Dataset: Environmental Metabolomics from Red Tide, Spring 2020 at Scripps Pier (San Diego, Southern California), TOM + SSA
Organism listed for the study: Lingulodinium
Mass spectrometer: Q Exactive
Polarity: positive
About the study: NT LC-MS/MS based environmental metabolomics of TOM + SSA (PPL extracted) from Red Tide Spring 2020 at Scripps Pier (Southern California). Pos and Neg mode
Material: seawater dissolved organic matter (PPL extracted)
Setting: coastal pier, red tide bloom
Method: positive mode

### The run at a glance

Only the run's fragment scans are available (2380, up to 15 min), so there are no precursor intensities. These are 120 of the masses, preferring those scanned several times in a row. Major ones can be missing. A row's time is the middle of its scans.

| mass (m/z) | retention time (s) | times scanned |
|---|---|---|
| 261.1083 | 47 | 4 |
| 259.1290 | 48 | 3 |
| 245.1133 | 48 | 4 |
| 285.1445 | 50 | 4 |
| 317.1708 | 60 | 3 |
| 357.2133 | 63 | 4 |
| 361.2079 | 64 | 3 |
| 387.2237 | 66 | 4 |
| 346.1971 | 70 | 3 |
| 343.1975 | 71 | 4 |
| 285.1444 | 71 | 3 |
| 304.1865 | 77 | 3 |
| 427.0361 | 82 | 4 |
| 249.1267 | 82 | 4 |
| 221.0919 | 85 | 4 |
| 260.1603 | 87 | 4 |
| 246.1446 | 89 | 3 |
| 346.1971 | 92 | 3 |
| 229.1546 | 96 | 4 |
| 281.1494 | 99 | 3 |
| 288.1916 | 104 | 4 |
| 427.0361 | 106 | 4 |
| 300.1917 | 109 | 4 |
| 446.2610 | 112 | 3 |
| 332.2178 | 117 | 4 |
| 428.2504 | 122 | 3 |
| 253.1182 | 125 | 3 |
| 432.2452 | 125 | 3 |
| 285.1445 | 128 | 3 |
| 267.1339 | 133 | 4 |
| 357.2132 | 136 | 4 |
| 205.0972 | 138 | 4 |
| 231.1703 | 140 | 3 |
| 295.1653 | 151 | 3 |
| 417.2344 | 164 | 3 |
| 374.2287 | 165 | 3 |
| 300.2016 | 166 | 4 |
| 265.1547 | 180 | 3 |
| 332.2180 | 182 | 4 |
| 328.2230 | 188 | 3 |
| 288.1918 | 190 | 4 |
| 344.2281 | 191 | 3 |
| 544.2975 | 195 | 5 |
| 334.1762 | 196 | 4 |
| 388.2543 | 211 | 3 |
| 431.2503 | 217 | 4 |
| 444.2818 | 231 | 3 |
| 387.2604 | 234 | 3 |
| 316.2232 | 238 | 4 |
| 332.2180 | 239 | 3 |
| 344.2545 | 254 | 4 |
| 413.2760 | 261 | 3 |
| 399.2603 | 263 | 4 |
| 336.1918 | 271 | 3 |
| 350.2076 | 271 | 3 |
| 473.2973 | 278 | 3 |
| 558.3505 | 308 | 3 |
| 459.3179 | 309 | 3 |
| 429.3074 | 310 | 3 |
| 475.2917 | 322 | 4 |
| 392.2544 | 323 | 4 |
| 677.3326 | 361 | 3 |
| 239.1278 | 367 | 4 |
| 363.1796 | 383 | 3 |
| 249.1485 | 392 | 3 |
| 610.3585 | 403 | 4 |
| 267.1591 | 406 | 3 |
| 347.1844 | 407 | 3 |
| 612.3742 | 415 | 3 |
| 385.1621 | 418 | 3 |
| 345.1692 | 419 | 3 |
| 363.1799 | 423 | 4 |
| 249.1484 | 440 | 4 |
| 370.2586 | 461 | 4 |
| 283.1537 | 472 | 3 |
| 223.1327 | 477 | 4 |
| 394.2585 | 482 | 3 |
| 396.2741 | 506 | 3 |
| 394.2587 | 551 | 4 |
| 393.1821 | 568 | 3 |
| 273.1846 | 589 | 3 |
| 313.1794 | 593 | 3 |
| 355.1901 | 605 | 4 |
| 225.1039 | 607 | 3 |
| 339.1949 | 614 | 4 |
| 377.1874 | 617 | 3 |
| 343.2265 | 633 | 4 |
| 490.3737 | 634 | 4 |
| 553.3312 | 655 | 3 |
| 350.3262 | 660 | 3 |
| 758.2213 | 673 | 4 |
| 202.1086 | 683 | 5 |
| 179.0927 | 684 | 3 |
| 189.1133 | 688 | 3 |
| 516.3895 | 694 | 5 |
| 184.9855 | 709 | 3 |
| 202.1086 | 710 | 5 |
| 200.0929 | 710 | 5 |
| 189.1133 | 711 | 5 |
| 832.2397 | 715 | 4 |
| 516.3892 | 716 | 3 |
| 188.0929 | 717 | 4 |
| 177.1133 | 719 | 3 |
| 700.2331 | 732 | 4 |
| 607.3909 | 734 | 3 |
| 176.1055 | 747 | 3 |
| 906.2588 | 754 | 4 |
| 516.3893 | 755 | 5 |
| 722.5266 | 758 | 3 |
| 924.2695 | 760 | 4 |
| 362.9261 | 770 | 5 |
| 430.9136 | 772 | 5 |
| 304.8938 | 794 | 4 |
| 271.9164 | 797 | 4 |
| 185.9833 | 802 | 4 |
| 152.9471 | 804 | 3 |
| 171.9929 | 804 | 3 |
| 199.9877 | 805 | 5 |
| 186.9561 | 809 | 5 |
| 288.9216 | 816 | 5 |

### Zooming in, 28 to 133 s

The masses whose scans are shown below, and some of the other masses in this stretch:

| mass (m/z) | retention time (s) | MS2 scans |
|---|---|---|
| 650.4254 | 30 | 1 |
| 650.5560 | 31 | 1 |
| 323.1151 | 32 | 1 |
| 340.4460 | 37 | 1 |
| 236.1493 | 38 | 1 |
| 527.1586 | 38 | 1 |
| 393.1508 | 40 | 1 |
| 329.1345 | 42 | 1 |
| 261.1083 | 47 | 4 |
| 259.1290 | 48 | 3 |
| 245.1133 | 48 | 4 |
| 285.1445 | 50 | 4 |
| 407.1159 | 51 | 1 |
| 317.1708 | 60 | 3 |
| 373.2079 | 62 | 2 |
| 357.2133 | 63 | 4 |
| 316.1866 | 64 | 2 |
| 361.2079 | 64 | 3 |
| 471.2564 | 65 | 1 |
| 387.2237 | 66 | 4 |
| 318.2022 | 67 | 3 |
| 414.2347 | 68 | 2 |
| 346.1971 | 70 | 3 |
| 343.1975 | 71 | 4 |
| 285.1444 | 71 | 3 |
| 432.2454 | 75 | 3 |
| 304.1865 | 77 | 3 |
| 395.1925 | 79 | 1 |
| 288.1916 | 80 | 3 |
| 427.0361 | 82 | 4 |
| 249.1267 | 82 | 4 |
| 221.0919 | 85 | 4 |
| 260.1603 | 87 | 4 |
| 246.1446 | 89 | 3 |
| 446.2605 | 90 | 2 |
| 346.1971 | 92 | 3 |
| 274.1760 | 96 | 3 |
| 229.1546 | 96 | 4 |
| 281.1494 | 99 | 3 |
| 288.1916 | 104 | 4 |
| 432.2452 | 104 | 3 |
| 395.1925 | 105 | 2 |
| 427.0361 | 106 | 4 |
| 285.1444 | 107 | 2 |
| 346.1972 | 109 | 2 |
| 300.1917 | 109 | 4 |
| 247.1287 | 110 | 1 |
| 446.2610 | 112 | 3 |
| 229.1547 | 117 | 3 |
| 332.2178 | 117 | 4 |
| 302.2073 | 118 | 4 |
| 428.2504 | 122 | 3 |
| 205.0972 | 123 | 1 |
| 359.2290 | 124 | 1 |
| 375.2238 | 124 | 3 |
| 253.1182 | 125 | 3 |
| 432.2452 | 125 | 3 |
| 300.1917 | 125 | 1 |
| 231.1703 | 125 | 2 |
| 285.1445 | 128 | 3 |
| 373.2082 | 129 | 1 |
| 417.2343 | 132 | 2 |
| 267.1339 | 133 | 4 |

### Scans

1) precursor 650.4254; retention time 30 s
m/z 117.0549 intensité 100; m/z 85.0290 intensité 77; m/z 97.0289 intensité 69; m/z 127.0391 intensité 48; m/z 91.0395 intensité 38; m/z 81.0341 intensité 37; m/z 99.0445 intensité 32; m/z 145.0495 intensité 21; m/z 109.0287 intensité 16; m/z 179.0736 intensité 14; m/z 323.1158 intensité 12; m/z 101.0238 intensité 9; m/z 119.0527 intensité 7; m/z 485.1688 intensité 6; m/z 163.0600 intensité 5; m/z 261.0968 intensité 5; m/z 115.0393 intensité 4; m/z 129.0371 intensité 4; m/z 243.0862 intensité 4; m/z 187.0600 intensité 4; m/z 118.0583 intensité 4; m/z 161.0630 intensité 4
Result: Assigned ions: 127.0391 C6H7O3+, 117.0549 C5H9O3+, 97.0289 C5H5O2+, 91.0395 C3H7O3+, 85.0290 C4H5O2+, 81.0341 C5H5O+. Ion formula probably C36H60NO9+. (p = 0.58)

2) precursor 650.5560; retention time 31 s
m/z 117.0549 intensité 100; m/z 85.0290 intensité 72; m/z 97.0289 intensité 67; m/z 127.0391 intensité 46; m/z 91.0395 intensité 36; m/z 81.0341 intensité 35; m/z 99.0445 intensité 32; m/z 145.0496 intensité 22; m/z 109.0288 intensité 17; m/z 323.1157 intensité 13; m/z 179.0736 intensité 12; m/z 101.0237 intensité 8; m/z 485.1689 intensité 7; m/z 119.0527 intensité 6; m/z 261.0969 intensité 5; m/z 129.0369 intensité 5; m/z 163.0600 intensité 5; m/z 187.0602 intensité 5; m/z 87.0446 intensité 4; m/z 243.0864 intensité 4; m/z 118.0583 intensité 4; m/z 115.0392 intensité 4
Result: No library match. Candidate ion formulas, none certain: C36H76NO8+, score 0.65. Under C36H76NO8+: assigned ions: 117.0549 C5H9O3+, 97.0289 C5H5O2+, 85.0290 C4H5O2+.

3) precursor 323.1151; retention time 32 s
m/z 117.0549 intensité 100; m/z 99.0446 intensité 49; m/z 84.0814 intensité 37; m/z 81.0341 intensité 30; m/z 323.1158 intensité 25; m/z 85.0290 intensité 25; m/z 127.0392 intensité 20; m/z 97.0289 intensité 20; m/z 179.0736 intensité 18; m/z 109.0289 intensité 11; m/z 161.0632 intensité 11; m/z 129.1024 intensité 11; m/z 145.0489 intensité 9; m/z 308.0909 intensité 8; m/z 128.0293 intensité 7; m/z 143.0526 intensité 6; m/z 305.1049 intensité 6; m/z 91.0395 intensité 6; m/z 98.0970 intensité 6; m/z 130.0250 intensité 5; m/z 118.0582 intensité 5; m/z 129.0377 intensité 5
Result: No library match. Candidate ion formulas, none certain: C16H20ClN2O3+, score 0.55. The first would be C16H19ClN2O3 as [M+H]+. Under C16H20ClN2O3+: assigned ions: 127.0392 C6H7O3+, 117.0549 C5H9O3+, 99.0446 C5H7O2+, 85.0290 C4H5O2+, 84.0814 C5H10N+, 81.0341 C5H5O+.

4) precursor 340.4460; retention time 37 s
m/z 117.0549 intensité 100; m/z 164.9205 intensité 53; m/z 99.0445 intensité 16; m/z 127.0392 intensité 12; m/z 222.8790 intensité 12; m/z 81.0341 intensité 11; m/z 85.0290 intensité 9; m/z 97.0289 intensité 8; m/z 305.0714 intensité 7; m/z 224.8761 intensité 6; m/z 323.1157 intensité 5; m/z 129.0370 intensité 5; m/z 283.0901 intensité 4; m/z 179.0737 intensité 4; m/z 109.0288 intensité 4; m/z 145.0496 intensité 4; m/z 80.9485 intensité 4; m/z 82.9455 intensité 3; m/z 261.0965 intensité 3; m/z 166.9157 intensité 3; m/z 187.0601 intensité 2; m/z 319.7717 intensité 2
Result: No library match. No confident formula. Small ions: 127.0392 C6H7O3+, 117.0549 C5H9O3+, 99.0445 C5H7O2+, 85.0290 C4H5O2+, 81.0341 C5H5O+.

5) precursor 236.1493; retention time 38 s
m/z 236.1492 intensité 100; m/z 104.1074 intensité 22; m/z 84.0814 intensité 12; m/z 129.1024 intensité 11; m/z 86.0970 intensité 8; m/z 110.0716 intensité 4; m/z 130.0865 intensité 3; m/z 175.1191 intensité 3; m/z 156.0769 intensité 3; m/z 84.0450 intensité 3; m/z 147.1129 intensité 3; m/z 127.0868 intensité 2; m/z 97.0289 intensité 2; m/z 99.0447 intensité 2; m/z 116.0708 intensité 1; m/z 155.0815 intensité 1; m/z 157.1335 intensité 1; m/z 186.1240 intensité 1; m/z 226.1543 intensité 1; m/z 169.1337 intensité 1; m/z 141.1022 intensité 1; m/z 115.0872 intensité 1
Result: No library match. No confident formula. Mass differences fit C5H8O4 to 104.1074. Small ions: 130.0865 C6H12NO2+, 110.0716 C5H8N3+, 104.1074 C5H14NO+, 86.0970 C5H12N+, 84.0814 C5H10N+.

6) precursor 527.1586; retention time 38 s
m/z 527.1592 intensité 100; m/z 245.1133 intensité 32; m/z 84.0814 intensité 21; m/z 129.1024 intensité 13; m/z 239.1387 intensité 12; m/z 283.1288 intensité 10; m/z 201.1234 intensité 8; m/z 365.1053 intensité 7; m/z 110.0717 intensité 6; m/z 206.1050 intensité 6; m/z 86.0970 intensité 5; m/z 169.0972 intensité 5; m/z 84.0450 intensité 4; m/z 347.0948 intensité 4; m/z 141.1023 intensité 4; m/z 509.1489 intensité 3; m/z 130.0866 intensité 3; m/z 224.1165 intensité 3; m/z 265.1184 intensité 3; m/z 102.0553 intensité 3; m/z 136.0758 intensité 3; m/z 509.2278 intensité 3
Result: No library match. Candidate ion formulas, none certain: C25H27N4O7S+, score 0.16; C33H23N2O5+, score 0.09. Mass differences fit H2O to 509.1489, C6H10O5 to 365.1053, C6H12O6 to 347.0948. Small ions: 169.0972 C8H13N2O2+, 110.0717 C5H8N3+, 86.0970 C5H12N+, 84.0814 C5H10N+, 84.0450 C4H6NO+.

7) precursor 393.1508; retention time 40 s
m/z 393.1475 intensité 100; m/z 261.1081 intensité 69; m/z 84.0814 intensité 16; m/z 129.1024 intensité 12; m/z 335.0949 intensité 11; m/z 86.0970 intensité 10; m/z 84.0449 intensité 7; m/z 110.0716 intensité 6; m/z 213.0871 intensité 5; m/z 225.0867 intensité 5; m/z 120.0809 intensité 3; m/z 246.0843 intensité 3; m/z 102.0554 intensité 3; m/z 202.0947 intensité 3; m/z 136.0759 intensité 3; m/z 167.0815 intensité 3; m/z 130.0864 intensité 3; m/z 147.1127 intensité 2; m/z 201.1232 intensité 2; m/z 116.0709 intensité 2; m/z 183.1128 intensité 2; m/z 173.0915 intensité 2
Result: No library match. Candidate ion formulas, none certain: C15H25N2O10+, score 0.30. Mass differences fit C5H8O4 to 261.1081. Small ions: 110.0716 C5H8N3+, 86.0970 C5H12N+, 84.0814 C5H10N+, 84.0449 C4H6NO+.

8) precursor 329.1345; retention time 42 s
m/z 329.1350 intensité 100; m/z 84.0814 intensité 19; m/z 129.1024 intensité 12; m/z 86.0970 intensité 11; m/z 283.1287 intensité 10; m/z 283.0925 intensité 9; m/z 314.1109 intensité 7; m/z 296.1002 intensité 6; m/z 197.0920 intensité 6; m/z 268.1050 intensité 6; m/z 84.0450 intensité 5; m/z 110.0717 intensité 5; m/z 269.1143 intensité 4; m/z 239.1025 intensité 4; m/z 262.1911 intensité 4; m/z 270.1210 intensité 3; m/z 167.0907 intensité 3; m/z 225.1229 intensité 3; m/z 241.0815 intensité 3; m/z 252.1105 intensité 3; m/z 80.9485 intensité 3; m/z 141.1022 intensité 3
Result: Assigned product ions: 283.1287 C13H19N2O5+, 86.0970 C5H12N+, 84.0814 C5H10N+. Ion formula probably C14H21N2O7+. (p = 0.60)

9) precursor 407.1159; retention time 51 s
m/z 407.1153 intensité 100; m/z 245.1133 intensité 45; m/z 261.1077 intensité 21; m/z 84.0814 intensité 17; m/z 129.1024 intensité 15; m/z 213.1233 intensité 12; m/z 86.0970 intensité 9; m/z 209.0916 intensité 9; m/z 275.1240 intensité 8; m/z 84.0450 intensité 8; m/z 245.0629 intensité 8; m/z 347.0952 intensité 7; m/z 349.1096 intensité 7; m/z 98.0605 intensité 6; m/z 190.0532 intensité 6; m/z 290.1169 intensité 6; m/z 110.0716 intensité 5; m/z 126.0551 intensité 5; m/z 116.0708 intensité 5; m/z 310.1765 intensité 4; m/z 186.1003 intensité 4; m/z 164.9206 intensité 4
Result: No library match. No confident formula. Mass differences fit C2H4O2 to 347.0952, C6H10O5 to 245.0629. Small ions: 110.0716 C5H8N3+, 98.0605 C5H8NO+, 86.0970 C5H12N+, 84.0814 C5H10N+, 84.0450 C4H6NO+.

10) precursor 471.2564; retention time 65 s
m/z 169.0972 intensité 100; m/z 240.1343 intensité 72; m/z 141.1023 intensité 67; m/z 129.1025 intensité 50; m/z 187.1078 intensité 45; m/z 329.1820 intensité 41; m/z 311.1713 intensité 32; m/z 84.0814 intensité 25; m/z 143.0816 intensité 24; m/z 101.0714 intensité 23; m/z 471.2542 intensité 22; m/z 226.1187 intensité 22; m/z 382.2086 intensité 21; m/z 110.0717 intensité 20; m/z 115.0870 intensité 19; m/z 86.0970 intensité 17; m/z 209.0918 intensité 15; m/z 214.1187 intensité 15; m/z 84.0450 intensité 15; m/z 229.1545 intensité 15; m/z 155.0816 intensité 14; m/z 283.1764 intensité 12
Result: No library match. No confident formula. Small ions: 169.0972 C8H13N2O2+, 143.0816 C6H11N2O2+, 141.1023 C7H13N2O+, 101.0714 C4H9N2O+, 84.0814 C5H10N+.

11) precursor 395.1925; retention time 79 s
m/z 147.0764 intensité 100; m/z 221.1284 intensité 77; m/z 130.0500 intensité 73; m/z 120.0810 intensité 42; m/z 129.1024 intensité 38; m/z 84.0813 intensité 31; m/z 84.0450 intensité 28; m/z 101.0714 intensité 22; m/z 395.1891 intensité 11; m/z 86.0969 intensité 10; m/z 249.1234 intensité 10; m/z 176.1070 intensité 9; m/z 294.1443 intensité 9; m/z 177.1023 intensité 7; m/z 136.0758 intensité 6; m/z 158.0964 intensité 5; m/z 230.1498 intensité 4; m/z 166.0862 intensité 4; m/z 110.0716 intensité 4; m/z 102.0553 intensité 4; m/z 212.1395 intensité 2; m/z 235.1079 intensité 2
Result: [M+H]+ of C18H26N4O6; a weak lead is Thr-Phe-Gln, CC(O)C(N)C(=O)NC(Cc1ccccc1)C(=O)NC(CCC(N)=O)C(=O)O or something close to it. (p = 0.63) Likely class: Polypeptides.

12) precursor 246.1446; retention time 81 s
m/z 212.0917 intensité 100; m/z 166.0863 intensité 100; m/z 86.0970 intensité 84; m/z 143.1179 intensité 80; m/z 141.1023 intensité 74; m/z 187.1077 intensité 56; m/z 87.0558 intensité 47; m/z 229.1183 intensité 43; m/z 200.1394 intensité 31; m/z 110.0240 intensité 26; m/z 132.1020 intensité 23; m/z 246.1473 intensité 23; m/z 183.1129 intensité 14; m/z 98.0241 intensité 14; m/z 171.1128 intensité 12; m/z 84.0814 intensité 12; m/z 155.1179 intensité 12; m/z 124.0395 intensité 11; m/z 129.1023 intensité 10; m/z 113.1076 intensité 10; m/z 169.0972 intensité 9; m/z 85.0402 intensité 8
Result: Ion C10H20N3O4+, likely [M+H]+ of C10H19N3O4; structure open. (p = 0.97) Likely class: Carboxylic acids and derivatives.

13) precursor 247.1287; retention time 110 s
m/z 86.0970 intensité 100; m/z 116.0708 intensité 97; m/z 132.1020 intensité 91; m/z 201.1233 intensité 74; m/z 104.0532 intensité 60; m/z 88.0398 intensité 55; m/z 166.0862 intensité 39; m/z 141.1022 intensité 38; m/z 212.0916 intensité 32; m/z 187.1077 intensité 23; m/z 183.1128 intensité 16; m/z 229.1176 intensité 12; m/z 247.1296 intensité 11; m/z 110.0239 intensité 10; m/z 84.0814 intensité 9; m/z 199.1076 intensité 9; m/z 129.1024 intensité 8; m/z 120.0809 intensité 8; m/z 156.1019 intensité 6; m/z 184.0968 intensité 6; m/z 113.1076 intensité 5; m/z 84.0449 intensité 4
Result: [M+H]+ of C10H18N2O5; a weak lead is Asp-Ile, CCC(C)C(NC(=O)C(N)CC(=O)O)C(=O)O or something close to it. (p = 0.62) Likely class: Carboxylic acids and derivatives.

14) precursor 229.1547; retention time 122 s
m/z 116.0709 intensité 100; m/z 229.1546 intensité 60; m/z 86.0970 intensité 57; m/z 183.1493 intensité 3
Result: The ion is C11H21N2O3+. Possibly formed in the source. (p = 1.00)

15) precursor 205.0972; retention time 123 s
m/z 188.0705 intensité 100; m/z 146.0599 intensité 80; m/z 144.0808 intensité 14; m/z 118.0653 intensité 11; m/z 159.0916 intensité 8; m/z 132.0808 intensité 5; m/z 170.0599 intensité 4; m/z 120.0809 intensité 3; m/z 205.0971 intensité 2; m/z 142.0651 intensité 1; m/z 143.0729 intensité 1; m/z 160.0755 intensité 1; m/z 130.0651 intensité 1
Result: Fragment formulas: 188.0705 C11H10NO2+, 146.0599 C9H8NO+. Putatively Tryptophan (C11H12N2O2, [M+H]+): c12ccccc1c(CC(N)C(=O)O)c[nH]2 Could also be O=C(O)CNCc1c[nH]c2ccccc12.

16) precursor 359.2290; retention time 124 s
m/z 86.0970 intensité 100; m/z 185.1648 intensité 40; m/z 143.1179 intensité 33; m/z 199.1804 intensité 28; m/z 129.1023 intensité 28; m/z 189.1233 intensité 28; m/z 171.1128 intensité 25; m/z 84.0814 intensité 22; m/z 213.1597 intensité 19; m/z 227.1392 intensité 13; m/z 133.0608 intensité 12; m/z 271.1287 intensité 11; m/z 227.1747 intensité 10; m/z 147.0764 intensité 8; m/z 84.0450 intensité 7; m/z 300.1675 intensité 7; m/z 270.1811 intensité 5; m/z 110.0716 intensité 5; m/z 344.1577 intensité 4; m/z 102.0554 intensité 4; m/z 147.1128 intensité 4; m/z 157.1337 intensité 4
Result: Ion C16H31N4O5+, likely [M+H]+ of C16H30N4O5; structure open. (p = 0.98)

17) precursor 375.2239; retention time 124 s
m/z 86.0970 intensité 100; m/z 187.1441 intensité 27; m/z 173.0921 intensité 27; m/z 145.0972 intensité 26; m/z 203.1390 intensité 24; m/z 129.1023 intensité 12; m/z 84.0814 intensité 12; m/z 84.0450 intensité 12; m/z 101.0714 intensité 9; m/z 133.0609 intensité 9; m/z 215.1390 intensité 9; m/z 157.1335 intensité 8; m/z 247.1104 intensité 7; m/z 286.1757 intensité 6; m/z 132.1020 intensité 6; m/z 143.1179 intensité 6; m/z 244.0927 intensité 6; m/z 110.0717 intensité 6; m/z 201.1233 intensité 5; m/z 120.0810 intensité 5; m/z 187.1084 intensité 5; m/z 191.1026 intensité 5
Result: Fragment formulas: 187.1441 C9H19N2O2+, 173.0921 C7H13N2O3+, 86.0970 C5H12N+. Ion C16H31N4O6+, likely [M+H]+ of C16H30N4O6; structure open. (p = 0.93) Likely class: Polypeptides.

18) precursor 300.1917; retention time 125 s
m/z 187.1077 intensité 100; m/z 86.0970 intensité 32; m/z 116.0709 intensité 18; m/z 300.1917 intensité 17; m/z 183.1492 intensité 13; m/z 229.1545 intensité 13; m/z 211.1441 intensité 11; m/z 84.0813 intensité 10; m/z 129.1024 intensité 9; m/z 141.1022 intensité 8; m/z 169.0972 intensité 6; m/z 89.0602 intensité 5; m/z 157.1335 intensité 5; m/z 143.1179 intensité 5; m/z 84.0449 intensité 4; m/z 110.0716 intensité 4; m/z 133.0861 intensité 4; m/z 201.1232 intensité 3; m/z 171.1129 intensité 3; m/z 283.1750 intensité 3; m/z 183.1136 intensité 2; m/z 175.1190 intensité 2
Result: Ion C14H26N3O4+, likely [M+H]+ of C14H25N3O4; structure open. (p = 0.99)

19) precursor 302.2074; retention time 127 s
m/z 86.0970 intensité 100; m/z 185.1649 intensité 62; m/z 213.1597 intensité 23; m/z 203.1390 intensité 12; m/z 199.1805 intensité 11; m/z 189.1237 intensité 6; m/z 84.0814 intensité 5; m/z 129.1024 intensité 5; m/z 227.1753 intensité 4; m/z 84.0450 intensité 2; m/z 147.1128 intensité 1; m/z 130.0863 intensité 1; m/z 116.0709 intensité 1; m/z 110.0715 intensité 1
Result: Ion C14H28N3O4+, likely [M+H]+ of C14H27N3O4; structure open. (p = 1.00) Likely class: Polypeptides.

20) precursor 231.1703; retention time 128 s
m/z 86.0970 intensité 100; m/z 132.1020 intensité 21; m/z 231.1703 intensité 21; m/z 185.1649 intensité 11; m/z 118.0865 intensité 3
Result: The ion is C11H23N2O3+. Possibly formed in the source. (p = 1.00)

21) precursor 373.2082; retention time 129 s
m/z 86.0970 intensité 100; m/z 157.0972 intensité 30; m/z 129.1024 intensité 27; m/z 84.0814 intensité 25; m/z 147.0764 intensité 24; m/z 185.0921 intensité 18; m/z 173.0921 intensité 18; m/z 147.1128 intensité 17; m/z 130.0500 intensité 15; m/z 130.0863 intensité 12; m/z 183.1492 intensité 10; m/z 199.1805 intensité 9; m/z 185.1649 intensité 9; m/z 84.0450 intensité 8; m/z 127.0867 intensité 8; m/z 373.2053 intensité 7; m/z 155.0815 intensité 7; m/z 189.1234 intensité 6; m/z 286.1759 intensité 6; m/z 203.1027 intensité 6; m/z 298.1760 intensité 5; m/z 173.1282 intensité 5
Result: Ion C16H29N4O6+, likely [M+H]+ of C16H28N4O6; structure open. (p = 0.83)

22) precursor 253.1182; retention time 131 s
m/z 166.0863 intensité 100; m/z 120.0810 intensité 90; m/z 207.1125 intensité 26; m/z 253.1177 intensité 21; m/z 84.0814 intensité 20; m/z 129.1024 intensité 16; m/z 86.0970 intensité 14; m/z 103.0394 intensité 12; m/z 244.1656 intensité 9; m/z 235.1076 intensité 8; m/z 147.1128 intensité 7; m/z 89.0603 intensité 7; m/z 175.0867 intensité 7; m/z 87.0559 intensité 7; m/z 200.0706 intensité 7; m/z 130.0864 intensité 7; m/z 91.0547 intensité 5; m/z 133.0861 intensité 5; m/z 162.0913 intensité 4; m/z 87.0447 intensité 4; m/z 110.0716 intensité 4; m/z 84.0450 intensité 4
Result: Peaks explained: 207.1125 C11H15N2O2+, 166.0863 C9H12NO2+, 86.0970 C5H12N+, 84.0814 C5H10N+. Formula C12H16N2O4, ion [M+H]+. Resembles Ser-phe (NC(CO)C(=O)NC(Cc1ccccc1)C(=O)O) but not peak for peak; possibly an isomer. Compound class: Carboxylic acids and derivatives.

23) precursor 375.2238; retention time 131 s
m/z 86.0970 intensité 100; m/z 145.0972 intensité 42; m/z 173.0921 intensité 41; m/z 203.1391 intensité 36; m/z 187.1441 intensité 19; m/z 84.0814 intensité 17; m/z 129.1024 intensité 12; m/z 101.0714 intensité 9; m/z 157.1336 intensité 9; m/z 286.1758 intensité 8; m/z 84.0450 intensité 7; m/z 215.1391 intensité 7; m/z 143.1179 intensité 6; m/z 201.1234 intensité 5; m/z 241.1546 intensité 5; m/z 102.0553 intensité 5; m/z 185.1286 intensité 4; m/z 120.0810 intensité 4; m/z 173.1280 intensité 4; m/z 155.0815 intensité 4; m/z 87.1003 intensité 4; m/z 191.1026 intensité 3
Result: Fragment formulas: 173.0921 C7H13N2O3+, 145.0972 C6H13N2O2+, 86.0970 C5H12N+. Ion C16H31N4O6+, likely [M+H]+ of C16H30N4O6; structure open. (p = 0.93) Likely class: Polypeptides.

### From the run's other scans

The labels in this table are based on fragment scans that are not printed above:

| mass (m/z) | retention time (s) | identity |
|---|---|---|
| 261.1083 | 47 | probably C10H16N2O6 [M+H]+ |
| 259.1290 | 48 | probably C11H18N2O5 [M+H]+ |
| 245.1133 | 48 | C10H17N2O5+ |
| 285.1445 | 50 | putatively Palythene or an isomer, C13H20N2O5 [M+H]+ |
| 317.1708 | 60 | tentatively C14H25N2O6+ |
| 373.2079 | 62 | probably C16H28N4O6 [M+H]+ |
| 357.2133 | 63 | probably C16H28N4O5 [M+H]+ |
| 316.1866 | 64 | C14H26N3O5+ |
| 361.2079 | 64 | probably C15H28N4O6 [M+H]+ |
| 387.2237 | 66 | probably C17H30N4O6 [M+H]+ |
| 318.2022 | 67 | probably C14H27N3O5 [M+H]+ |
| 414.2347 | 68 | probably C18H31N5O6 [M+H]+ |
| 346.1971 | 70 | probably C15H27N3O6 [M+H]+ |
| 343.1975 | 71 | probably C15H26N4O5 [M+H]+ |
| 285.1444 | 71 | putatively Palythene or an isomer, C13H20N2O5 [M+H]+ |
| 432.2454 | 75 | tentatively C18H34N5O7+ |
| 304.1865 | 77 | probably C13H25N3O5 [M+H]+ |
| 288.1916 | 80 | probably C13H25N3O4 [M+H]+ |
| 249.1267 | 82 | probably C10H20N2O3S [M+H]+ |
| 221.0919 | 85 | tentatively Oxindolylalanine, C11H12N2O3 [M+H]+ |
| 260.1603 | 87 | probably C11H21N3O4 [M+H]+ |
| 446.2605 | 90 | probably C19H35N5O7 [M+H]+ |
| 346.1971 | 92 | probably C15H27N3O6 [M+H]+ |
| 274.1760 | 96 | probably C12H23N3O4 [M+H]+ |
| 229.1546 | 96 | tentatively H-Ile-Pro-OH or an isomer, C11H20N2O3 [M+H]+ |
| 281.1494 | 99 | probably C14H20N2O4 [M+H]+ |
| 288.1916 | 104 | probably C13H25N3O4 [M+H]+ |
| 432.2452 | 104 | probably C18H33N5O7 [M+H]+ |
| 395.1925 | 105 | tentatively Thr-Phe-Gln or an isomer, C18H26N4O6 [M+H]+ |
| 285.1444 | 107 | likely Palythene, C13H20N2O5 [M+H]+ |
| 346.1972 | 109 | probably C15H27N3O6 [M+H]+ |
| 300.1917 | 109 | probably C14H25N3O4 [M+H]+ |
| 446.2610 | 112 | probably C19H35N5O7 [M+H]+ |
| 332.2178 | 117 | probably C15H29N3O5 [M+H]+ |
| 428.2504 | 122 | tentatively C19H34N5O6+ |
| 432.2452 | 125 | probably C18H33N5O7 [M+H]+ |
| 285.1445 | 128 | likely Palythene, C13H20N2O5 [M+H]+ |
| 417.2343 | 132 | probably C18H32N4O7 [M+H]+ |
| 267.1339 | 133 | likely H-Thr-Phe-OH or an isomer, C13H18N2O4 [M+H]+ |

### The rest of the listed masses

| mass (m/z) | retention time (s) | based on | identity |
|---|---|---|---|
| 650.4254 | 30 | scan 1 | tentatively C36H60NO9+ |
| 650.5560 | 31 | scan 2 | no label |
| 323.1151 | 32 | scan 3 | no label |
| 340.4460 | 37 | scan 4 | no label |
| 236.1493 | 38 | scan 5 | no label |
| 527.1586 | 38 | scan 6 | no label |
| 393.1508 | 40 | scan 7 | no label |
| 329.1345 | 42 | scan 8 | tentatively C14H21N2O7+ |
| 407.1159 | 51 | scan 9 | no label |
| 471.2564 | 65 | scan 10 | no label |
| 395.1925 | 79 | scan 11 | tentatively Thr-Phe-Gln or an isomer, C18H26N4O6 [M+H]+ |
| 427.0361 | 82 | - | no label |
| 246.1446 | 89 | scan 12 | probably C10H19N3O4 [M+H]+ |
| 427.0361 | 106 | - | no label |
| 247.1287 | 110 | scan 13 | tentatively Asp-Ile or an isomer, C10H18N2O5 [M+H]+ |
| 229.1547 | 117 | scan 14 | C11H21N2O3+ |
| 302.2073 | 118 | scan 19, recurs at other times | probably C14H27N3O4 [M+H]+ (perhaps background, or a peak's tail) |
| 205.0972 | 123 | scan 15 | putatively Tryptophan or an isomer, C11H12N2O2 [M+H]+ |
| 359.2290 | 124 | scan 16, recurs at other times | probably C16H30N4O5 [M+H]+ (perhaps background, or a peak's tail) |
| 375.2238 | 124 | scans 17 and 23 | probably C16H30N4O6 [M+H]+ |
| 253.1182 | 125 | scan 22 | tentatively Ser-phe or an isomer, C12H16N2O4 [M+H]+ |
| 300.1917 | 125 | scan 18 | probably C14H25N3O4 [M+H]+ |
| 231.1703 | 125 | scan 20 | C11H23N2O3+ |
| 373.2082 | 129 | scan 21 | probably C16H28N4O6 [M+H]+ |